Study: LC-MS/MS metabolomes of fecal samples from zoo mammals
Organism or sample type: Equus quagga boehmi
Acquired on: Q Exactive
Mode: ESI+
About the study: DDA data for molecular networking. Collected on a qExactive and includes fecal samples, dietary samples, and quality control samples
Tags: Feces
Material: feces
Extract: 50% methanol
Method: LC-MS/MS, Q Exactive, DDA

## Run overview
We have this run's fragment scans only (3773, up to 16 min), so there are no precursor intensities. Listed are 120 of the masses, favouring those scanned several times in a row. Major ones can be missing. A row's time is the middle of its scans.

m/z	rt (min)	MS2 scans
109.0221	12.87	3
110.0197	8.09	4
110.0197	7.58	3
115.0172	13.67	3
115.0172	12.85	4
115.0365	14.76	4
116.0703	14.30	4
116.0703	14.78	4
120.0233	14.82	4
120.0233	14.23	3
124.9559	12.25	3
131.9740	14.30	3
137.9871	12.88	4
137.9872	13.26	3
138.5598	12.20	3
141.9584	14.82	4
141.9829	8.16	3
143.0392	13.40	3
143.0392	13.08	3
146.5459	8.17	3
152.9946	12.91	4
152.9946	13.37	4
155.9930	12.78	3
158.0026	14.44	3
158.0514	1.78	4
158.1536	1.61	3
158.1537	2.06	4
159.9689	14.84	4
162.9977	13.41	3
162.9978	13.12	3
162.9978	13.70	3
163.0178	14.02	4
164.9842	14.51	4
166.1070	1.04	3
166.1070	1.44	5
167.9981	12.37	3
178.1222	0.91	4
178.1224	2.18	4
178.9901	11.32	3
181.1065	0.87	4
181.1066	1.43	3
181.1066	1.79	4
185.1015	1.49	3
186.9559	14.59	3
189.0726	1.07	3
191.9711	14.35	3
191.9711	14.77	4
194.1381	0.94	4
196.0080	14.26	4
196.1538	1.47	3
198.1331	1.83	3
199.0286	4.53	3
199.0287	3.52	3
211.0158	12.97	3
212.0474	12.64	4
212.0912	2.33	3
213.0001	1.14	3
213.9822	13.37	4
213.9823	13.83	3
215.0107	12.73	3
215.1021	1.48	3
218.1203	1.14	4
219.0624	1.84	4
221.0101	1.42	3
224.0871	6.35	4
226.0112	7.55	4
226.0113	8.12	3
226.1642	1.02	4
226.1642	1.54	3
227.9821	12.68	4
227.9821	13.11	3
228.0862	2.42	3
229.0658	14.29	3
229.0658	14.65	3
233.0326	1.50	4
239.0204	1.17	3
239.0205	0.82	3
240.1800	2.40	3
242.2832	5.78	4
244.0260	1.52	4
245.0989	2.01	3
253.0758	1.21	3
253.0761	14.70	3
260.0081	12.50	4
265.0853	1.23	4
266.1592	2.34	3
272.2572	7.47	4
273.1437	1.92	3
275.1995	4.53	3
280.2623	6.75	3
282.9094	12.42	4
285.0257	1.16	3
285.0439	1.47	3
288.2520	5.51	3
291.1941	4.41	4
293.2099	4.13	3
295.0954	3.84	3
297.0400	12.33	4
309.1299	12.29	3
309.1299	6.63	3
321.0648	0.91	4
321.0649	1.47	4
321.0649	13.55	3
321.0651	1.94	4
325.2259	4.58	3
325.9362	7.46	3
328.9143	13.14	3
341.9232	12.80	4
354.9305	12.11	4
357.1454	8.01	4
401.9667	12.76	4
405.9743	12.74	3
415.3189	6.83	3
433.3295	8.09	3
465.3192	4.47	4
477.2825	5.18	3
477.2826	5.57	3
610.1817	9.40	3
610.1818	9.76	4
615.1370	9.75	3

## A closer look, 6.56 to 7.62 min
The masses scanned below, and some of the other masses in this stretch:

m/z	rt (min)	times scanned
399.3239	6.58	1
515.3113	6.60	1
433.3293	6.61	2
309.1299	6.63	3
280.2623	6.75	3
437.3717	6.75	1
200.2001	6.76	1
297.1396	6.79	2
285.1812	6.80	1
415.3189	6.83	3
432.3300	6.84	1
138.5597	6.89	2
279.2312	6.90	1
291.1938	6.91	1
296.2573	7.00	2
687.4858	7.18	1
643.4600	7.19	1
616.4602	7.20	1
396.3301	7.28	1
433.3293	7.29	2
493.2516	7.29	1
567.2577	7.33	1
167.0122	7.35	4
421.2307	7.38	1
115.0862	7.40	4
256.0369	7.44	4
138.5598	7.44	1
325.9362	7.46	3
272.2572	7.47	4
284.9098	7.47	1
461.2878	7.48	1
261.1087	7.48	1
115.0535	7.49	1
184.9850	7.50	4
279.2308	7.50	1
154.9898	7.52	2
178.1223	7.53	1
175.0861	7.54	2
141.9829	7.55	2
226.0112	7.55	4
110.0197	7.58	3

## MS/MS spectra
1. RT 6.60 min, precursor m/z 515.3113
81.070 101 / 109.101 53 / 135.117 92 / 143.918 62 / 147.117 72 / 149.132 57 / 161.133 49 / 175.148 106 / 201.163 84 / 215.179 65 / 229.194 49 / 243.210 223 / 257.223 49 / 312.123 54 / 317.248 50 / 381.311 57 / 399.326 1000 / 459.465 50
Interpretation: Small ions: 149.132 C11H17+, 147.117 C11H15+, 135.117 C10H15+, 109.101 C8H13+, 81.070 C6H9+. Candidate ion formulas, none certain: C29H43N2O6+ 0.09.

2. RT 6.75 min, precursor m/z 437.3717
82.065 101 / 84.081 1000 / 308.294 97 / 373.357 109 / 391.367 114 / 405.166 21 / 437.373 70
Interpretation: Ion C26H49N2O3+, likely [M+H]+ of C26H48N2O3; structure open. Estimated probability 0.77.
Peak assignments:
- 437.373 C26H49N2O3+ precursor
- 391.367 C25H47N2O+ loss of CH2O2
- 373.357 C25H45N2+ loss of CH2O2 + H2O
- 308.294 C20H38NO+
- 84.081 C5H10N+
- 82.065 C5H8N+

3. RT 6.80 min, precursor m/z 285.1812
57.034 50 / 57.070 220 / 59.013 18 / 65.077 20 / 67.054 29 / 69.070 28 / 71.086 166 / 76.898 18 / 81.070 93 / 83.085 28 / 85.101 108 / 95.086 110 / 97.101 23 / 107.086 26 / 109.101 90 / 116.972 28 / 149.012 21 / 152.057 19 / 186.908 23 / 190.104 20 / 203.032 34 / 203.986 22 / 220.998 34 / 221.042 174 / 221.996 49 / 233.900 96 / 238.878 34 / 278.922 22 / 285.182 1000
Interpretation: The ion is C17H26NaO2+. Another ion of the same compound would help confirm this. Estimated probability 0.97.
Peak assignments:
- 285.182 C17H26NaO2+ precursor
- 109.101 C8H13+
- 107.086 C8H11+
- 97.101 C7H13+
- 95.086 C7H11+
- 85.101 C6H13+
- 83.085 C6H11+
- 81.070 C6H9+
- 71.086 C5H11+
- 69.070 C5H9+
- 67.054 C5H7+
- 59.013 C2H3O2+
- 57.070 C4H9+
- 57.034 C3H5O+

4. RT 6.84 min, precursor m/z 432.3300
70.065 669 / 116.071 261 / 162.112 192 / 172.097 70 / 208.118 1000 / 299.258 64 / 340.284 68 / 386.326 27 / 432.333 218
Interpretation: Best ion formula, uncertain: C23H46NO6+. Estimated probability 0.57.
Peak assignments:
- 432.333 C23H46NO6+ precursor
- 340.284 C20H38NO3+ loss of C3H8O3
- 299.258 C18H35O3+
- 208.118 C8H18NO5+
- 172.097 C8H14NO3+
- 162.112 C7H16NO3+
- 116.071 C5H10NO2+
- 70.065 C4H8N+

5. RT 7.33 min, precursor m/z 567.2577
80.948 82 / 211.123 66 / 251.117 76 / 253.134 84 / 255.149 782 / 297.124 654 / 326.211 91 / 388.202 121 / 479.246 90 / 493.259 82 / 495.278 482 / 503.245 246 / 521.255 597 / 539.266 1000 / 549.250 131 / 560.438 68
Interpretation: Ion C33H35N4O5+, likely [M+H]+ of C33H34N4O5; structure open. Estimated probability 0.95. Likely class: Tetrapyrroles and derivatives.
Peak assignments:
- 549.250 C33H33N4O4+ loss of H2O
- 539.266 C32H35N4O4+ loss of CO
- 521.255 C32H33N4O3+ loss of CH2O2
- 503.245 C32H31N4O2+ loss of CH2O2 + H2O
- 493.259 C31H33N4O2+ loss of C2H2O3
- 388.202 C24H26N3O2+
- 326.211 C21H28NO2+
- 297.124 C17H17N2O3+
- 255.149 C16H19N2O+
- 253.134 C16H17N2O+
- 251.117 C16H15N2O+
- 211.123 C14H15N2+

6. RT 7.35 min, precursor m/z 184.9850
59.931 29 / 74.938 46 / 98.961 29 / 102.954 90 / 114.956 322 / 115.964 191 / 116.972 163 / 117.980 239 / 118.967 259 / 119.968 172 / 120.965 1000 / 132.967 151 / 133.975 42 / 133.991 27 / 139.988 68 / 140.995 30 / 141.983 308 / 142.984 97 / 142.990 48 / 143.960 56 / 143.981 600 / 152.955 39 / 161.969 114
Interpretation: Likely inorganic or metal-containing ion. Estimated probability 0.80.

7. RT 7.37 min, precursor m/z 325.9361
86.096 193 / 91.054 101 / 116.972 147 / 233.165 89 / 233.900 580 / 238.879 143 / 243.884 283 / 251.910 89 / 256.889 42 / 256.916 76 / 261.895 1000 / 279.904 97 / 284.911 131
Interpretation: Likely inorganic or metal-containing ion. Estimated probability 0.80.

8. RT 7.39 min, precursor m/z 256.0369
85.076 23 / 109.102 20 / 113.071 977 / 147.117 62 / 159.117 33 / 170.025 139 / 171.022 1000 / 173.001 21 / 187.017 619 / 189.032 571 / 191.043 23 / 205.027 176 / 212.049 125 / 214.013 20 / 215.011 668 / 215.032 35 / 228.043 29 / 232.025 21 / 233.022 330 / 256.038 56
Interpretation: Losses from the precursor: CO2 to 212.049. Small ions: 113.071 C5H9N2O+.

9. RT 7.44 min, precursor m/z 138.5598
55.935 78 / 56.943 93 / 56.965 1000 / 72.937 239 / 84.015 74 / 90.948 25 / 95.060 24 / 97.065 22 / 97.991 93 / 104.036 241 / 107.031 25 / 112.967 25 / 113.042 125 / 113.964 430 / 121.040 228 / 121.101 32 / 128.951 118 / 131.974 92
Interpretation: Likely inorganic or metal-containing ion. Estimated probability 0.80.

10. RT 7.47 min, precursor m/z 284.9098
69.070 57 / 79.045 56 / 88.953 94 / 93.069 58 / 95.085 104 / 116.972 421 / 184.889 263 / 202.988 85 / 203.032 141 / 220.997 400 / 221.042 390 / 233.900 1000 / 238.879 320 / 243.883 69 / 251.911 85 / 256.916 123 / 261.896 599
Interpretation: Likely inorganic or metal-containing ion. Estimated probability 0.80.

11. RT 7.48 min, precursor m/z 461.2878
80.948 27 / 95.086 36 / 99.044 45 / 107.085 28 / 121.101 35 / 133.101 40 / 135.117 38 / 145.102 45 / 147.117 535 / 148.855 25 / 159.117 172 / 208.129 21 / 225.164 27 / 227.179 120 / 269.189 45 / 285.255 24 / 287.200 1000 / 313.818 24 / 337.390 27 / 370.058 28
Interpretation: Ion C27H41O6+, likely [M+H]+ of C27H40O6; structure open. Estimated probability 0.86. Likely class: Steroids and steroid derivatives.
Peak assignments:
- 287.200 C19H27O2+
- 227.179 C17H23+
- 159.117 C12H15+
- 147.117 C11H15+
- 145.102 C11H13+
- 99.044 C5H7O2+

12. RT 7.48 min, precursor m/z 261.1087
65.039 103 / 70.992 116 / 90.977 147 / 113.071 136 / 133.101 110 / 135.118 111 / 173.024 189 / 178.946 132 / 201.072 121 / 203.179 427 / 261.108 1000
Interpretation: Small ions: 133.101 C10H13+, 113.071 C5H9N2O+, 65.039 C5H5+.

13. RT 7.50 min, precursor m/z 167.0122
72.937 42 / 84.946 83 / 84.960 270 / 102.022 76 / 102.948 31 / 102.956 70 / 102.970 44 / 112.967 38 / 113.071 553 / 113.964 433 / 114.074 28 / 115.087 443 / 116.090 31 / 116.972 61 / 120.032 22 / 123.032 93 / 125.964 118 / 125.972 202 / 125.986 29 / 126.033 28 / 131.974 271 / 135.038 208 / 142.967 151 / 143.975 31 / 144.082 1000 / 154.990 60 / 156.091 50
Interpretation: Likely inorganic or metal-containing ion. This scan alone may not settle the call. Estimated probability 0.78.

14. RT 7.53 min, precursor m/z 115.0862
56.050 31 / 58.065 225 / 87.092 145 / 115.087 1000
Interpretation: Ion C5H11N2O+, likely [M+H]+ of C5H10N2O; structure open. Estimated probability 0.90.
Peak assignments:
- 115.087 C5H11N2O+ precursor
- 87.092 C4H11N2+ loss of CO
- 58.065 C3H8N+ loss of C2H3NO
- 56.050 C3H6N+ loss of C2H5NO
Candidates for C5H10N2O [M+H]+, with the chance of each:
- 1,3-Dimethyl-2-imidazolidinone, CN1CCN(C)C1=O: 0.34
- 1-methylpiperazin-2-one, CN1CCNCC1=O: 0.07
- something else: 0.59

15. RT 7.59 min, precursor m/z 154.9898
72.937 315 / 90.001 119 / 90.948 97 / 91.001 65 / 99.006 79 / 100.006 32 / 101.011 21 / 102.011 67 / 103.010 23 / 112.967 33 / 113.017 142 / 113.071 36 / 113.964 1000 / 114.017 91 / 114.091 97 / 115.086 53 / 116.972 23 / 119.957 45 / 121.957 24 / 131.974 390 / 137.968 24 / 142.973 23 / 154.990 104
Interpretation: Likely iron adduct ion: FeC4H7N2O+. Estimated probability 0.91.

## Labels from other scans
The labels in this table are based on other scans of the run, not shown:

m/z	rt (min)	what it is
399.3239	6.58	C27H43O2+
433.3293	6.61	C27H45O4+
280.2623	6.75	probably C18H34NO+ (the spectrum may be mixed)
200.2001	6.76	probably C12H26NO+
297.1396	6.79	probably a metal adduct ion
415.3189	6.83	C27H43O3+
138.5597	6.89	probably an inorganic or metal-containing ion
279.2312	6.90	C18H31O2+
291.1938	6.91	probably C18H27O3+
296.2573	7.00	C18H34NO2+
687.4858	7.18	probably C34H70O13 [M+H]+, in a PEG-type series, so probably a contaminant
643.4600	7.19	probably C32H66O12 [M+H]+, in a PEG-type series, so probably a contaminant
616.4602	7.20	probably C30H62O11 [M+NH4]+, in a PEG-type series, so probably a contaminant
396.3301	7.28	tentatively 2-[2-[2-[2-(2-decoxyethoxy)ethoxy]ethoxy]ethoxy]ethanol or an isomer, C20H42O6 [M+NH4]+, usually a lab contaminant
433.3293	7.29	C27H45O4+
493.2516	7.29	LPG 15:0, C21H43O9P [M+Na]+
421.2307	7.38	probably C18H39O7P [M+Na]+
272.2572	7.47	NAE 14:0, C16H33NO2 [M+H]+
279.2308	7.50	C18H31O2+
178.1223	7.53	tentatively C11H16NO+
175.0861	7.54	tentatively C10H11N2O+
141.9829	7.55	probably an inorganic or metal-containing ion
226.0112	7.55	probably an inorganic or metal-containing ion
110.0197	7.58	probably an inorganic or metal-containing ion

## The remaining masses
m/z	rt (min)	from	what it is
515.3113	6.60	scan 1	unlabelled
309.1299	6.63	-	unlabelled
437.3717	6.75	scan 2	probably C26H48N2O3 [M+H]+
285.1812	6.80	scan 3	probably C17H26NaO2+
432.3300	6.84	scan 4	tentatively C23H46NO6+
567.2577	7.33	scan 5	probably C33H34N4O5 [M+H]+
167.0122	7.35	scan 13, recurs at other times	probably an inorganic or metal-containing ion (perhaps background, or a peak's tail)
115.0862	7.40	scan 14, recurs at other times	probably C5H10N2O [M+H]+ (perhaps background, or a peak's tail)
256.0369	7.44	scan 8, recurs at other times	unlabelled (perhaps background, or a peak's tail)
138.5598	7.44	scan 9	probably an inorganic or metal-containing ion
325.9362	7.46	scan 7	probably an inorganic or metal-containing ion
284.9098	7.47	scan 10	probably an inorganic or metal-containing ion
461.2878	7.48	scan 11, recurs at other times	probably C27H40O6 [M+H]+ (perhaps background, or a peak's tail)
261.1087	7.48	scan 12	unlabelled
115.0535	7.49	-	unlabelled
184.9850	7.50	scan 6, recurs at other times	probably an inorganic or metal-containing ion (perhaps background, or a peak's tail)
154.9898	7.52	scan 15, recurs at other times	probably an iron adduct ion (perhaps background, or a peak's tail)